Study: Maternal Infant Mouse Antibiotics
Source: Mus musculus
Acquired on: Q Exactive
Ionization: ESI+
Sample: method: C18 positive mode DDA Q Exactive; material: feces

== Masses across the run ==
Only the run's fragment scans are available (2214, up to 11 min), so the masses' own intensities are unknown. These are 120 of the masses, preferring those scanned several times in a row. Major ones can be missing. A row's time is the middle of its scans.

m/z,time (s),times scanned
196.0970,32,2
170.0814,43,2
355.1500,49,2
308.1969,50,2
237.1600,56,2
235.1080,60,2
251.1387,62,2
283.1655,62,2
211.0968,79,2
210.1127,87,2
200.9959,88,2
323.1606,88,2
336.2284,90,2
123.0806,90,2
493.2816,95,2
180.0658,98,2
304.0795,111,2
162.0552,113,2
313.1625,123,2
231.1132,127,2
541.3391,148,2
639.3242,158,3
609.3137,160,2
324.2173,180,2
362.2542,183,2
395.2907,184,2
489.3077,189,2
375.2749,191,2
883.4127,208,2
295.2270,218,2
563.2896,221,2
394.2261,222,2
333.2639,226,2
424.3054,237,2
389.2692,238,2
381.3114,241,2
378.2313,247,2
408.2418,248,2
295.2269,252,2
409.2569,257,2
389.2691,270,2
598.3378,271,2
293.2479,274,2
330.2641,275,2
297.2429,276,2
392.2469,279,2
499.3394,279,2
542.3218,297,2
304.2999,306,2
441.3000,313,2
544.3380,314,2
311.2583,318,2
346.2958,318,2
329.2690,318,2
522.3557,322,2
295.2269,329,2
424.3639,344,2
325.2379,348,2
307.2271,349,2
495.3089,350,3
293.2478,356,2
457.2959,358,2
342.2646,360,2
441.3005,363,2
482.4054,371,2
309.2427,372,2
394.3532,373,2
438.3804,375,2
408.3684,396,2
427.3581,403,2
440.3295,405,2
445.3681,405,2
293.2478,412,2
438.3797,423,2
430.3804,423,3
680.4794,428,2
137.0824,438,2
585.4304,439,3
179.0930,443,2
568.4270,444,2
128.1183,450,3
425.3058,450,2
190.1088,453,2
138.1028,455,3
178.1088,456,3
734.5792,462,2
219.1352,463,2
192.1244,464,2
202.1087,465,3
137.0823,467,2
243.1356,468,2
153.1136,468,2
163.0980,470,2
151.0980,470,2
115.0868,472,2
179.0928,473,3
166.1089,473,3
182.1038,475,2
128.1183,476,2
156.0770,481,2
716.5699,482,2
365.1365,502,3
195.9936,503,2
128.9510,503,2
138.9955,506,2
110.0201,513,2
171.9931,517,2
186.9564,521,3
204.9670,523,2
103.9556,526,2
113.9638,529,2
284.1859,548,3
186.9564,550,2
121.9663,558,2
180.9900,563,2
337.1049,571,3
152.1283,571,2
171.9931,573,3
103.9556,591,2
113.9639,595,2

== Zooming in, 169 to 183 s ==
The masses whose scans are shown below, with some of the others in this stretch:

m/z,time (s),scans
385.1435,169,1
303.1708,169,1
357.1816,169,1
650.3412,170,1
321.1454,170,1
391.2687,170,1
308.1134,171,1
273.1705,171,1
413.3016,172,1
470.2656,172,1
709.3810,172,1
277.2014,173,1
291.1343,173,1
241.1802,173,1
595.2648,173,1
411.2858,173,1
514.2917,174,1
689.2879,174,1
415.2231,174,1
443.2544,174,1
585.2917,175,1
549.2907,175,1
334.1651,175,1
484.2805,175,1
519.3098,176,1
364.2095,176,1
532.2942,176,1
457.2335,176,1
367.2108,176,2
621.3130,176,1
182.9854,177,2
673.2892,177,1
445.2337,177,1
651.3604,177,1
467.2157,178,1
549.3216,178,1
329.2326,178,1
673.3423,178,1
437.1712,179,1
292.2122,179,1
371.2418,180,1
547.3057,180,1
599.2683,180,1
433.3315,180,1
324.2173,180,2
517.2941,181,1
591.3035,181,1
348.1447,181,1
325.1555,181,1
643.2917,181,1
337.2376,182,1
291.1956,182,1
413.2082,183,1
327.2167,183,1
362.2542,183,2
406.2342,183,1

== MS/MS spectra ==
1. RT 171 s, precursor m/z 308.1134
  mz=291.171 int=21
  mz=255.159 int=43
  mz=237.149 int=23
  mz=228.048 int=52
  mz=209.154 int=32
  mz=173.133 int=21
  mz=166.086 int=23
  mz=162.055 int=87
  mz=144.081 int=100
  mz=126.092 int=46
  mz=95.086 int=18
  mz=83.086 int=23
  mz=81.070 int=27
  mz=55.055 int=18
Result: Neutral losses: C6H10O4 to 162.055. Low-mass fragments fit 144.081 C10H10N+, 126.092 C7H12NO+, 95.086 C7H11+, 83.086 C6H11+, 81.070 C6H9+.

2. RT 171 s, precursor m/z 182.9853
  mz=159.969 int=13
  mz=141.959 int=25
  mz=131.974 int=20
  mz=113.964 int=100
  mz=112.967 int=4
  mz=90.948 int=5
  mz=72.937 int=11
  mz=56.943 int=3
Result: Likely inorganic or metal-containing ion.

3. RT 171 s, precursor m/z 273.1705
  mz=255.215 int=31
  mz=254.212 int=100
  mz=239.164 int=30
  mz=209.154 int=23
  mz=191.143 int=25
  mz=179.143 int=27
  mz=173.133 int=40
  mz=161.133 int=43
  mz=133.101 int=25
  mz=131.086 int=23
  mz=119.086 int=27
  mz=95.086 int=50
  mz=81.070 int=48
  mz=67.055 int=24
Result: Neutral losses: CH2O2 + H2O to 209.154. Low-mass fragments fit 95.086 C7H11+, 81.070 C6H9+, 67.055 C5H7+.

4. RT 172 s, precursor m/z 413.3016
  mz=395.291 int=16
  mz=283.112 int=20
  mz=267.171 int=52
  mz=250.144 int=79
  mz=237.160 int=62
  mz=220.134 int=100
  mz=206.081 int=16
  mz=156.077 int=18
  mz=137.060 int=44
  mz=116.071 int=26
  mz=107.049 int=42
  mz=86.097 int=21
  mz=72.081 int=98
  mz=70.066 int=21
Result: Tentative composition C22H41N2O5+.
Peak formulas, by exact mass:
70.066 C4H8N+
72.081 C4H10N+
86.097 C5H12N+
107.049 C7H7O+
116.071 C5H10NO2+
137.060 C8H9O2+
206.081 C11H12NO3+
220.134 C13H18NO2+
237.160 C13H21N2O2+
267.171 C14H23N2O3+
395.291 C22H39N2O4+ (H2O lost)

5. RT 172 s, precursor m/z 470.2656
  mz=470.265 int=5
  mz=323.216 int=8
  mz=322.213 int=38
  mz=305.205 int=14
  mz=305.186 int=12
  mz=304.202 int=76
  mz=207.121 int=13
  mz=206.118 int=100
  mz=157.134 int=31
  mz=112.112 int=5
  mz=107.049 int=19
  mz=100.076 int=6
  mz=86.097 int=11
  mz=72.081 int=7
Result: Tentative composition C26H36N3O5+.
Peak formulas, by exact mass:
72.081 C4H10N+
86.097 C5H12N+
100.076 C5H10NO+
107.049 C7H7O+
112.112 C7H14N+
157.134 C8H17N2O+
206.118 C12H16NO2+
304.202 C17H26N3O2+
305.186 C17H25N2O3+
322.213 C17H28N3O3+
470.265 C26H36N3O5+ precursor
Structure candidates for C26H35N3O5 [M+H]+, most likely first:
13% O=CNCCCCN(CCCNC(=O)CCc1ccc(O)cc1)C(=O)CCc1ccc(O)cc1 (in silico)
87% none of these

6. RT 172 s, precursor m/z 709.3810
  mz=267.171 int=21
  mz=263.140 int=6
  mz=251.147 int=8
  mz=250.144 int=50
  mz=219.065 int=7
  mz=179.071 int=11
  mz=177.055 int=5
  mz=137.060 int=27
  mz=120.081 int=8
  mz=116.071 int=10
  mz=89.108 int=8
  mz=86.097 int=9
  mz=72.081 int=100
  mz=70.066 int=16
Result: Low-mass fragments fit 137.060 C8H9O2+, 120.081 C8H10N+, 116.071 C5H10NO2+, 89.108 C4H13N2+, 86.097 C5H12N+, 72.081 C4H10N+, 70.066 C4H8N+. Ranked ion formulas (unconfirmed): C38H53N4O9+ 0.10.

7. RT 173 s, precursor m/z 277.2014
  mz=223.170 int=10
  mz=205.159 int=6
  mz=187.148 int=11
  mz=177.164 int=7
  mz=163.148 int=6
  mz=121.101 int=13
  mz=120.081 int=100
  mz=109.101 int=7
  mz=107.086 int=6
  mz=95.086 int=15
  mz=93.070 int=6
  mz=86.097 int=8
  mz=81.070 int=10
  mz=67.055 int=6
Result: Neutral losses: 3 H2O to 223.170. Low-mass fragments fit 120.081 C8H10N+, 86.097 C5H12N+, 67.055 C5H7+.

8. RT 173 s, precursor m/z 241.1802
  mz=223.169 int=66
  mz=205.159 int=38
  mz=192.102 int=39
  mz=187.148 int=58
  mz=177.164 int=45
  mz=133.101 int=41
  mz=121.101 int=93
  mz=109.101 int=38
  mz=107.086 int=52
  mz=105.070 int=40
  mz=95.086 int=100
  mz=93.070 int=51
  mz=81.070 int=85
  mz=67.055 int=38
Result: Neutral losses: H2O to 223.169, 2 H2O to 205.159, 3 H2O to 187.148, CH2O2 + H2O to 177.164. Low-mass fragments fit 109.101 C8H13+, 107.086 C8H11+, 95.086 C7H11+, 93.070 C7H9+, 81.070 C6H9+, 67.055 C5H7+.

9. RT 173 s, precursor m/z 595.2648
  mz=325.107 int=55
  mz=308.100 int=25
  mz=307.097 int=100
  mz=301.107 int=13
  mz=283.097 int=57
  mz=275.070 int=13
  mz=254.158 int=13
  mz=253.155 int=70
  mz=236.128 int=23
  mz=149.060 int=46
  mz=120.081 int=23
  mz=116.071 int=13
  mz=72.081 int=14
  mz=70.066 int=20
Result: Low-mass fragments fit 120.081 C8H10N+, 116.071 C5H10NO2+, 72.081 C4H10N+, 70.066 C4H8N+. Ranked ion formulas (unconfirmed): C32H39N2O9+ 0.11.

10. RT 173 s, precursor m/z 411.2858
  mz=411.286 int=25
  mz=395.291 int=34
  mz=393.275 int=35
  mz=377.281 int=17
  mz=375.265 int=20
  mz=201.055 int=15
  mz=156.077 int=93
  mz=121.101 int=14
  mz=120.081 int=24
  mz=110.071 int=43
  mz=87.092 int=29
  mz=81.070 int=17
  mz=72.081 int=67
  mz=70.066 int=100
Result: Likely formula C22H38N2O5 ([M+H]+, ion C22H39N2O5+). A better scan would help confirm this.
Peak formulas, by exact mass:
70.066 C4H8N+
72.081 C4H10N+
81.070 C6H9+
87.092 C4H11N2+
120.081 C8H10N+
201.055 C12H9O3+
375.265 C22H35N2O3+ (2 H2O lost)
393.275 C22H37N2O4+ (H2O lost)
411.286 C22H39N2O5+ precursor

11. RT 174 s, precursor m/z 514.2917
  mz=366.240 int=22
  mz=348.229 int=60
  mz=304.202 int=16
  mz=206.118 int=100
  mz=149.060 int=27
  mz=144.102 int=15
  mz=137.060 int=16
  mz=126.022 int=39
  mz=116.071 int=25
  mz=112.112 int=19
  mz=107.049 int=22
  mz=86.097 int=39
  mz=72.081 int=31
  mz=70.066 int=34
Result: Tentative composition C28H40N3O6+.
Peak formulas, by exact mass:
70.066 C4H8N+
72.081 C4H10N+
86.097 C5H12N+
107.049 C7H7O+
112.112 C7H14N+
116.071 C5H10NO2+
137.060 C8H9O2+
144.102 C7H14NO2+
149.060 C9H9O2+
206.118 C12H16NO2+
304.202 C17H26N3O2+
348.229 C19H30N3O3+
366.240 C19H32N3O4+

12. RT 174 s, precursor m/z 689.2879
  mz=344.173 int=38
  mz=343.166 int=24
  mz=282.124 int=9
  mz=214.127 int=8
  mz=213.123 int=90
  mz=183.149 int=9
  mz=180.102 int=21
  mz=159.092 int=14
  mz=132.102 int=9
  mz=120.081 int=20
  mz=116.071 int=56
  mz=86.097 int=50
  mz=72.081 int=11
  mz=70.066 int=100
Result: Low-mass fragments fit 159.092 C10H11N2+, 132.102 C6H14NO2+, 120.081 C8H10N+, 116.071 C5H10NO2+, 86.097 C5H12N+, 72.081 C4H10N+, 70.066 C4H8N+. Ranked ion formulas (unconfirmed): C29H45N4O15+ 0.10.

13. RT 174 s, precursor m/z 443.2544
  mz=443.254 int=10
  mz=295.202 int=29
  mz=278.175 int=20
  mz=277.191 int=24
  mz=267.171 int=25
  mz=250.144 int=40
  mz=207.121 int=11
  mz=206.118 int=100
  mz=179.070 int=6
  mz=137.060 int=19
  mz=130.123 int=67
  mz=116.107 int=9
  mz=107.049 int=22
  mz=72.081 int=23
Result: Likely formula C25H34N2O5 ([M+H]+, ion C25H35N2O5+).
Peak formulas, by exact mass:
72.081 C4H10N+
107.049 C7H7O+
116.107 C6H14NO+
130.123 C7H16NO+
137.060 C8H9O2+
179.070 C10H11O3+
206.118 C12H16NO2+
250.144 C14H20NO3+
267.171 C14H23N2O3+
277.191 C16H25N2O2+
278.175 C16H24NO3+
295.202 C16H27N2O3+
443.254 C25H35N2O5+ precursor
Structure candidates for C25H34N2O5 [M+H]+, most likely first:
18% O=C(CCc1ccc(O)cc1)NCCCN(CCCCO)C(=O)CCc1ccc(O)cc1 (in silico)
82% none of these

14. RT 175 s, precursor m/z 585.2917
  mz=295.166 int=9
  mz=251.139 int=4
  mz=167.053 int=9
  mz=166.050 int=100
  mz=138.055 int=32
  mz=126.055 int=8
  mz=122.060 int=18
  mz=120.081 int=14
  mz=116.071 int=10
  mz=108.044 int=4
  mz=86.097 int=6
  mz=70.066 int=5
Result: Tentative composition C30H41N4O8+. Another ion of the same compound would help confirm this.
Peak formulas, by exact mass:
70.066 C4H8N+
86.097 C5H12N+
108.044 C6H6NO+
116.071 C5H10NO2+
120.081 C8H10N+
122.060 C7H8NO+
126.055 C6H8NO2+
138.055 C7H8NO2+
166.050 C8H8NO3+
251.139 C13H19N2O3+
295.166 C15H23N2O4+

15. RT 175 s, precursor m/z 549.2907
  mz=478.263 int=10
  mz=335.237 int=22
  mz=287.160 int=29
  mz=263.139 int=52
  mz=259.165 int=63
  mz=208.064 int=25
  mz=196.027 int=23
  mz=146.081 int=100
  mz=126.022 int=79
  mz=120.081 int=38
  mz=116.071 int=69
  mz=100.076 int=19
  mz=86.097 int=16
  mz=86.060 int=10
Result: Tentative composition C27H41N4O8+. A better scan would help confirm this.
Peak formulas, by exact mass:
86.060 C4H8NO+
86.097 C5H12N+
100.076 C5H10NO+
116.071 C5H10NO2+
120.081 C8H10N+
146.081 C6H12NO3+
208.064 C13H8N2O+•
259.165 C12H23N2O4+
263.139 C14H19N2O3+
287.160 C13H23N2O5+
335.237 C24H31O+

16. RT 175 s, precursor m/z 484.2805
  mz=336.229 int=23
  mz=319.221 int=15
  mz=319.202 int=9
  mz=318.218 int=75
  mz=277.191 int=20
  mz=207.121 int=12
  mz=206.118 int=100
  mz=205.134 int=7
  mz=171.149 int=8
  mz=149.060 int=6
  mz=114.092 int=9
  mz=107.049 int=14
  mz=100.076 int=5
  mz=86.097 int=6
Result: [M+H]+ of C27H37N3O5; best candidate, uncertain: CC(=O)NCCCCN(CCCNC(=O)CCc1ccc(O)cc1)C(=O)CCc1ccc(O)cc1.
Peak formulas, by exact mass:
86.097 C5H12N+
100.076 C5H10NO+
107.049 C7H7O+
114.092 C6H12NO+
149.060 C9H9O2+
171.149 C9H19N2O+
205.134 C12H17N2O+
206.118 C12H16NO2+
277.191 C16H25N2O2+
318.218 C18H28N3O2+
319.202 C18H27N2O3+
336.229 C18H30N3O3+
Structure candidates for C27H37N3O5 [M+H]+, most likely first:
65% CC(=O)NCCCCN(CCCNC(=O)CCc1ccc(O)cc1)C(=O)CCc1ccc(O)cc1
35% none of these

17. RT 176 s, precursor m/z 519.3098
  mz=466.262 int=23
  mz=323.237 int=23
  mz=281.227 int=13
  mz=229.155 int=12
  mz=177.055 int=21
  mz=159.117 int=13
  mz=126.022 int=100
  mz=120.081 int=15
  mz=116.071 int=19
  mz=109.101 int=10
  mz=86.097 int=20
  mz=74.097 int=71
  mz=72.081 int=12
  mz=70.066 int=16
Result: Likely formula C25H43NO7S ([M+NH4]+, ion C25H47N2O7S+).
Peak formulas, by exact mass:
70.066 C4H8N+
72.081 C4H10N+
74.097 C4H12N+
86.097 C5H12N+
109.101 C8H13+
116.071 C5H10NO2+
120.081 C8H10N+
126.022 C2H8NO3S+
159.117 C12H15+
177.055 C10H9O3+
229.155 C11H21N2O3+
281.227 C21H29+
466.262 C25H40NO5S+ (2 H2O + NH3 lost)
Structure candidates for C25H43NO7S [M+NH4]+, most likely first:
12% CC(CC(=O)NCCS(=O)(=O)O)C1CCC2C3C(O)C(O)C4CC(O)CCC4(C)C3CCC12C (in silico)
5% CC(CC(=O)NCCS(=O)(=O)O)C1CCC2C3C(O)CC4CC(O)CCC4(C)C3CC(O)C12C
83% none of these

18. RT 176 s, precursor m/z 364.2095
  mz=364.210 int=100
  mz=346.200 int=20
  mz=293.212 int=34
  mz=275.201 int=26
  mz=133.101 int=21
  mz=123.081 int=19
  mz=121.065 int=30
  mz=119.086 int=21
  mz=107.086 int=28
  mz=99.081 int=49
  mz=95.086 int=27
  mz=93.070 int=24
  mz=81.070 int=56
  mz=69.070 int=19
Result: Likely formula C18H31NO5 ([M+Na]+, ion C18H31NNaO5+). A better scan would help confirm this.
Peak formulas, by exact mass:
69.070 C5H9+
81.070 C6H9+
93.070 C7H9+
95.086 C7H11+
99.081 C6H11O+
107.086 C8H11+
119.086 C9H11+
121.065 C8H9O+
123.081 C8H11O+
133.101 C10H13+
275.201 C18H27O2+
293.212 C18H29O3+ (H2NNaO2 lost)
346.200 C18H29NNaO4+ (H2O lost)
364.210 C18H31NNaO5+ precursor

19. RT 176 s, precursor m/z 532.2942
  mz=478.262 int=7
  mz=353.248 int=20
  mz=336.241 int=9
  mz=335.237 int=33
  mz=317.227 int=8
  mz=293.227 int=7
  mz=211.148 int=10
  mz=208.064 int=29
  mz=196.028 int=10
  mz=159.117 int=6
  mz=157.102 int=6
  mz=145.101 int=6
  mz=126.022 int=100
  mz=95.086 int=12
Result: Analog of Taurocholic acid (CC(CCC(=O)NCCS(=O)(=O)O)C1CCC2C3C(O)CC4CC(O)CCC4(C)C3CC(O)C12C); mass difference +15.9949, +O. 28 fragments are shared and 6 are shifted. Ion C26H46NO8S+, neutral C26H45NO8S. The scaffold is a hypothesis.
Peak formulas, by exact mass:
95.086 C7H11+
126.022 C2H8NO3S+
145.101 C11H13+
157.102 C12H13+
159.117 C12H15+
208.064 C7H14NO4S+
211.148 C16H19+
335.237 C24H31O+
353.248 C24H33O2+
478.262 C26H40NO5S+ (3 H2O lost)

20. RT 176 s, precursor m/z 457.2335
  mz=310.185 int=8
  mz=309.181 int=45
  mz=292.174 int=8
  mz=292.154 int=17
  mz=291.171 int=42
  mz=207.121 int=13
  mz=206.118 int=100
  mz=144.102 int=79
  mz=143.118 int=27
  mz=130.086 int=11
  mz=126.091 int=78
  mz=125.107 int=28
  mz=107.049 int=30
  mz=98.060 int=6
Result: Tentative composition C25H33N2O6+.
Peak formulas, by exact mass:
98.060 C5H8NO+
107.049 C7H7O+
125.107 C7H13N2+
126.091 C7H12NO+
130.086 C6H12NO2+
143.118 C7H15N2O+
144.102 C7H14NO2+
206.118 C12H16NO2+
291.171 C16H23N2O3+
292.154 C16H22NO4+
309.181 C16H25N2O4+
Structure candidates for C25H32N2O6 [M+H]+, most likely first:
12% O=C(O)CCCN(CCCNC(=O)CCc1ccc(O)cc1)C(=O)CCc1ccc(O)cc1 (in silico)
88% none of these

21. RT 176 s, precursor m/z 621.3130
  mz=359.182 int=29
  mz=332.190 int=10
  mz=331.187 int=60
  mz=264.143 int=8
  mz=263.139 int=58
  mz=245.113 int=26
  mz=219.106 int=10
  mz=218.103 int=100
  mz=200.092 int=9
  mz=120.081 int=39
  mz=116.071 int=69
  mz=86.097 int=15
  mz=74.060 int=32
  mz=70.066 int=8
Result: Likely formula C30H44N4O10 ([M+H]+, ion C30H45N4O10+).
Peak formulas, by exact mass:
70.066 C4H8N+
74.060 C3H8NO+
86.097 C5H12N+
116.071 C5H10NO2+
120.081 C8H10N+
200.092 C9H14NO4+
218.103 C9H16NO5+
245.113 C10H17N2O5+
263.139 C14H19N2O3+
331.187 C15H27N2O6+
359.182 C16H27N2O7+

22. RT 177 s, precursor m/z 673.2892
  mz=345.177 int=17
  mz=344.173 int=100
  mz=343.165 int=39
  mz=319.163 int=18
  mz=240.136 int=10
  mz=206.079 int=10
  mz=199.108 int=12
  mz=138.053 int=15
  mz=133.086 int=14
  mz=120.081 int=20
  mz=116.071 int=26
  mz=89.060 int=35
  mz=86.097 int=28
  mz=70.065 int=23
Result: Low-mass fragments fit 133.086 C6H13O3+, 120.081 C8H10N+, 116.071 C5H10NO2+, 89.060 C4H9O2+, 86.097 C5H12N+, 70.065 C4H8N+.

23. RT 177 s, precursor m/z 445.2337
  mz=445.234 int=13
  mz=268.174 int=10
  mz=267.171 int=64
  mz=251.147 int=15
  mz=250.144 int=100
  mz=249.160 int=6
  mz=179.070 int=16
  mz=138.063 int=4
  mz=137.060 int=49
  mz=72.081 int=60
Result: [M+H]+ of C24H32N2O6; best candidate, uncertain: JBIR-94, COc1cc(CCC(=O)NCCCCNC(=O)CCc2ccc(O)c(OC)c2)ccc1O. Likely class: Phenols.
Peak formulas, by exact mass:
72.081 C4H10N+
137.060 C8H9O2+
179.070 C10H11O3+
249.160 C14H21N2O2+
250.144 C14H20NO3+
267.171 C14H23N2O3+
445.234 C24H33N2O6+ precursor
Structure candidates for C24H32N2O6 [M+H]+, most likely first:
70% JBIR-94, COc1cc(CCC(=O)NCCCCNC(=O)CCc2ccc(O)c(OC)c2)ccc1O
30% none of these

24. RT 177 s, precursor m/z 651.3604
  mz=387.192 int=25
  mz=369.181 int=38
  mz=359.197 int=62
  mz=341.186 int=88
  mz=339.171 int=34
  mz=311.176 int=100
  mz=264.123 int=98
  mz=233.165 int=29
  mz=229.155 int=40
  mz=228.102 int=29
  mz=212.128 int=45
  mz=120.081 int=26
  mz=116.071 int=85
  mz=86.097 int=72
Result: Tentative composition C32H51N4O10+.
Peak formulas, by exact mass:
86.097 C5H12N+
116.071 C5H10NO2+
120.081 C8H10N+
212.128 C11H18NO3+
228.102 C14H14NO2+
229.155 C11H21N2O3+
233.165 C14H21N2O+
264.123 C14H18NO4+
311.176 C19H23N2O2+
339.171 C20H23N2O3+
341.186 C20H25N2O3+
359.197 C20H27N2O4+
369.181 C21H25N2O4+
387.192 C21H27N2O5+

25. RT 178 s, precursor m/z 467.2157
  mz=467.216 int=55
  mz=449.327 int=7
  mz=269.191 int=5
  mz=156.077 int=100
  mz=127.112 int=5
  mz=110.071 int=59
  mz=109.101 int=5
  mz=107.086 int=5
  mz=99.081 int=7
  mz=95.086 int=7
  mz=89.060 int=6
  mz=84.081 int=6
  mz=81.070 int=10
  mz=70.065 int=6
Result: Appears at about the same time as scan 23, and together they fit one molecule, C24H32N2O6, as [M+H]+ there and [M+Na]+ here. That would make the ion C24H32N2NaO6+.

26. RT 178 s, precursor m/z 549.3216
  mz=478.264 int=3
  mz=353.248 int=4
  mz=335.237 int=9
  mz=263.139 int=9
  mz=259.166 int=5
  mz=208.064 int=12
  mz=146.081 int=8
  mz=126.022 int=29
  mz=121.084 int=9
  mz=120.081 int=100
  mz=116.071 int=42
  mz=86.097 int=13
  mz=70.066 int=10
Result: Tentative composition C26H49N2O8S+. Another ion of the same compound would help confirm this.
Peak formulas, by exact mass:
70.066 C4H8N+
86.097 C5H12N+
116.071 C5H10NO2+
120.081 C8H10N+
126.022 C2H8NO3S+
146.081 C6H12NO3+
208.064 C7H14NO4S+
259.166 C12H23N2O4+
263.139 C14H19N2O3+

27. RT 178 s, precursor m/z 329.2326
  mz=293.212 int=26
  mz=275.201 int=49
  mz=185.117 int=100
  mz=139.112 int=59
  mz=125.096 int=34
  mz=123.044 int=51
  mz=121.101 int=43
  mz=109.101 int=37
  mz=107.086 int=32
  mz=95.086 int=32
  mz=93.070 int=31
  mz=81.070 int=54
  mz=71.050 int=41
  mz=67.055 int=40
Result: Neutral losses: 2 H2O to 293.212, 3 H2O to 275.201. Low-mass fragments fit 139.112 C9H15O+, 125.096 C8H13O+, 123.044 C7H7O2+, 109.101 C8H13+, 107.086 C8H11+, 95.086 C7H11+, 93.070 C7H9+, 81.070 C6H9+, 71.050 C4H7O+, 67.055 C5H7+.

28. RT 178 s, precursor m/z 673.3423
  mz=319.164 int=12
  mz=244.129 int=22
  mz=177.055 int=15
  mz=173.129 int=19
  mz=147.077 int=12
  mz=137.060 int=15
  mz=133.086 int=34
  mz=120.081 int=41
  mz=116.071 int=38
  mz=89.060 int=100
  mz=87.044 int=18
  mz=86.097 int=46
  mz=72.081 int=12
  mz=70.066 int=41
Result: Tentative composition C32H50N4NaO10+.
Peak formulas, by exact mass:
70.066 C4H8N+
72.081 C4H10N+
86.097 C5H12N+
87.044 C4H7O2+
89.060 C4H9O2+
116.071 C5H10NO2+
120.081 C8H10N+
133.086 C6H13O3+
137.060 C8H9O2+
147.077 C5H11N2O3+
173.129 C8H17N2O2+
177.055 C10H9O3+
244.129 C10H18N3O4+
319.164 C15H24N2NaO4+

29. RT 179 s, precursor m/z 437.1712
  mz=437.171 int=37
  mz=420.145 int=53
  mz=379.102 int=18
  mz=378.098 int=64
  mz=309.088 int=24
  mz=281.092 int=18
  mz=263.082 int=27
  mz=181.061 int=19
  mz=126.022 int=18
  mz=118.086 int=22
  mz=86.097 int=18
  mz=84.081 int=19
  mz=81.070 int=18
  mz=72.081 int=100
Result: Neutral losses: NH3 to 420.145, C3H9N to 378.098. Ranked ion formulas (unconfirmed): C24H25N2O6+ 0.85; C16H29N4O8S+ 0.10. Assuming C24H25N2O6+: assigned product ions: 420.145 C24H22NO6+, 378.098 C21H16NO6+, 309.088 C17H13N2O4+, 281.092 C16H13N2O3+, 263.082 C16H11N2O2+, 181.061 C8H9N2O3+, 118.086 C5H12NO2+, 86.097 C5H12N+, 84.081 C5H10N+, 81.070 C6H9+, 72.081 C4H10N+.

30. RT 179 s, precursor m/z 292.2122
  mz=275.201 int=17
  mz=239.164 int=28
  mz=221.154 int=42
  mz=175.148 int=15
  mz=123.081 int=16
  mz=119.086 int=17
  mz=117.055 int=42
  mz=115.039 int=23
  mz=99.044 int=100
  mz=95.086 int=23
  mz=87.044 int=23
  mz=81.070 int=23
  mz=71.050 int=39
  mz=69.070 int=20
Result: Tentatively the lipid FA 14:1;O3 (C14H26O5, [M+NH4]+).
Peak formulas, by exact mass:
69.070 C5H9+
71.050 C4H7O+
81.070 C6H9+
87.044 C4H7O2+
95.086 C7H11+
99.044 C5H7O2+
115.039 C5H7O3+
117.055 C5H9O3+
119.086 C9H11+
123.081 C8H11O+
175.148 C13H19+
221.154 C14H21O2+
239.164 C14H23O3+ (2 H2O + NH3 lost)

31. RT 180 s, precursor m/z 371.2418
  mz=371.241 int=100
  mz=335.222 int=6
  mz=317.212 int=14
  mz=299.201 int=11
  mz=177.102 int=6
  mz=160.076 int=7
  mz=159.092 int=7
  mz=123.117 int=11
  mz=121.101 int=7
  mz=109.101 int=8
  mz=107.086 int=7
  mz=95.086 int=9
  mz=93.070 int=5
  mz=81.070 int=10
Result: Low-mass fragments fit 159.092 C10H11N2+, 123.117 C9H15+, 109.101 C8H13+, 107.086 C8H11+, 95.086 C7H11+, 93.070 C7H9+, 81.070 C6H9+.

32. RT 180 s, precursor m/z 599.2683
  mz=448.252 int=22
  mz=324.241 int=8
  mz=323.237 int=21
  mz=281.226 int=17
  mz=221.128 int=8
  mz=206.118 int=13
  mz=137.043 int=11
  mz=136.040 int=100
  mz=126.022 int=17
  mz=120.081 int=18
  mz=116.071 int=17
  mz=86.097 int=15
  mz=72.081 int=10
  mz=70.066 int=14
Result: Low-mass fragments fit 120.081 C8H10N+, 116.071 C5H10NO2+, 86.097 C5H12N+, 72.081 C4H10N+, 70.066 C4H8N+.

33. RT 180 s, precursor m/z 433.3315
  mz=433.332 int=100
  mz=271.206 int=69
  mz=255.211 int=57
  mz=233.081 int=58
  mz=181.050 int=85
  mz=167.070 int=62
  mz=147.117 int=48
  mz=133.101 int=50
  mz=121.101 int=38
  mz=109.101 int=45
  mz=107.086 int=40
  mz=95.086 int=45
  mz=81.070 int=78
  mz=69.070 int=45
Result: Low-mass fragments fit 167.070 C9H11O3+, 147.117 C11H15+, 133.101 C10H13+, 109.101 C8H13+, 107.086 C8H11+, 95.086 C7H11+, 81.070 C6H9+, 69.070 C5H9+.

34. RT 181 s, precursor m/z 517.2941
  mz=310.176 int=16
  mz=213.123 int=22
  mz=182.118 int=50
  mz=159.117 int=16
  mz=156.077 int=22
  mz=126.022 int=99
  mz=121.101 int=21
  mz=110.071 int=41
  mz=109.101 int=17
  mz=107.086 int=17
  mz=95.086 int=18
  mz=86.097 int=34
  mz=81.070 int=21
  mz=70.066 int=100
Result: Low-mass fragments fit 159.117 C12H15+, 156.077 C6H10N3O2+, 110.071 C5H8N3+, 109.101 C8H13+, 107.086 C8H11+, 95.086 C7H11+, 86.097 C5H12N+, 81.070 C6H9+, 70.066 C4H8N+. Ranked ion formulas (unconfirmed): C27H42N4O4P+ 0.44.

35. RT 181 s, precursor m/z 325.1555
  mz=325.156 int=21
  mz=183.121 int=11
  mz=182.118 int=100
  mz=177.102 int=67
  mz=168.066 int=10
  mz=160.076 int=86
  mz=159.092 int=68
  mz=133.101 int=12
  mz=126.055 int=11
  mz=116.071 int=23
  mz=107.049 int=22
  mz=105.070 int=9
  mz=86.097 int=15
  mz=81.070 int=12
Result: [M+H]+ of C19H20N2O3; best candidate, uncertain: O=C(CCc1ccc(O)cc1)NCCc1c[nH]c2ccc(O)cc12. Likely class: Indoles and derivatives.
Peak formulas, by exact mass:
81.070 C6H9+
86.097 C5H12N+
105.070 C8H9+
107.049 C7H7O+
116.071 C5H10NO2+
126.055 C6H8NO2+
133.101 C10H13+
159.092 C10H11N2+
160.076 C10H10NO+
168.066 C8H10NO3+
177.102 C10H13N2O+
182.118 C10H16NO2+
325.156 C19H21N2O3+ precursor
Structure candidates for C19H20N2O3 [M+H]+, most likely first:
56% O=C(CCc1ccc(O)cc1)NCCc1c[nH]c2ccc(O)cc12
44% none of these

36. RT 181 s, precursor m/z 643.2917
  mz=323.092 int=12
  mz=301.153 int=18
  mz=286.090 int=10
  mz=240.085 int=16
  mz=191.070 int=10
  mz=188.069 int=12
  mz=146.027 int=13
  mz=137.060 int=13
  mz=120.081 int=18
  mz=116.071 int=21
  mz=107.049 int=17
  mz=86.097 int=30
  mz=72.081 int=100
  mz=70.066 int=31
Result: Low-mass fragments fit 137.060 C8H9O2+, 120.081 C8H10N+, 116.071 C5H10NO2+, 107.049 C7H7O+, 86.097 C5H12N+, 72.081 C4H10N+, 70.066 C4H8N+.

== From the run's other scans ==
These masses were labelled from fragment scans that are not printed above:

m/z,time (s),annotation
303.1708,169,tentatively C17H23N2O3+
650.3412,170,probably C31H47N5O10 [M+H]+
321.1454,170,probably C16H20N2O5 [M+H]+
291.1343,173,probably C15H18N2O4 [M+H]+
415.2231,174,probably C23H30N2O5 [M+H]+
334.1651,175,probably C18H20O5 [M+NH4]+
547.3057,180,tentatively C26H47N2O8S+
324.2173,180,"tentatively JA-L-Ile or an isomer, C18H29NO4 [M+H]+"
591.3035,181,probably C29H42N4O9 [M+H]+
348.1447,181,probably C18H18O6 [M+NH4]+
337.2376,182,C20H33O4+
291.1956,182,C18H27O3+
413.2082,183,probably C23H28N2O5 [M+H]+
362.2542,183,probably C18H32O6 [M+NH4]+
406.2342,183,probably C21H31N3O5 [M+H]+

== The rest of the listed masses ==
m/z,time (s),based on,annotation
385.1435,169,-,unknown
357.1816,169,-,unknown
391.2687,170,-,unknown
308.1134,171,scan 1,unknown
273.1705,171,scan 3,unknown
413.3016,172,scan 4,tentatively C22H41N2O5+
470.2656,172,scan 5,tentatively C26H36N3O5+
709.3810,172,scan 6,unknown
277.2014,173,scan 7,unknown
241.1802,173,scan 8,unknown
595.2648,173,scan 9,unknown
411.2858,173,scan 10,probably C22H38N2O5 [M+H]+
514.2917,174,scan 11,tentatively C28H40N3O6+
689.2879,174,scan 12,unknown
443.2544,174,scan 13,probably C25H34N2O5 [M+H]+
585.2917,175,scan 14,tentatively C30H41N4O8+
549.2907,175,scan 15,tentatively C27H41N4O8+
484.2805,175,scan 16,"tentatively CC(=O)NCCCCN(CCCNC(=O)CCc1ccc(O)cc1)C(=O)CCc1ccc(O)cc1, C27H37N3O5 [M+H]+"
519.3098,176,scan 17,probably C25H43NO7S [M+NH4]+
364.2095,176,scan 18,probably C18H31NO5 [M+Na]+
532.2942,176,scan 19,C26H46NO8S+
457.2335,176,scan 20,tentatively C25H33N2O6+
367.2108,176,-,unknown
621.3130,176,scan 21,probably C30H44N4O10 [M+H]+
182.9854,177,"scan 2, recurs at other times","probably an inorganic or metal-containing ion (perhaps background, or a peak's tail)"
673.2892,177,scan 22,unknown
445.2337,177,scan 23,"tentatively JBIR-94, C24H32N2O6 [M+H]+"
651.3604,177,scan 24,tentatively C32H51N4O10+
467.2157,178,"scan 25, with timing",probably [M+Na]+ of the molecule that gives 445.2337 (tentatively JBIR-94)
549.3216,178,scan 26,tentatively C26H49N2O8S+
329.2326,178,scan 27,unknown
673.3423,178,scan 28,tentatively C32H50N4NaO10+
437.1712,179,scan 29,unknown
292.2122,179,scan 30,"tentatively FA 14:1;O3, C14H26O5 [M+NH4]+"
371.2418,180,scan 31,unknown
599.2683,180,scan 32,unknown
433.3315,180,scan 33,unknown
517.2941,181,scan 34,unknown
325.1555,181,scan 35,"tentatively O=C(CCc1ccc(O)cc1)NCCc1c[nH]c2ccc(O)cc12, C19H20N2O3 [M+H]+"
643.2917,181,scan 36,unknown
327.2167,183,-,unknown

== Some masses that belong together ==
- At 177 s, 2 masses probably come from one molecule, tentatively JBIR-94 (C24H32N2O6): 445.2337 [M+H]+ and 467.2157 [M+Na]+.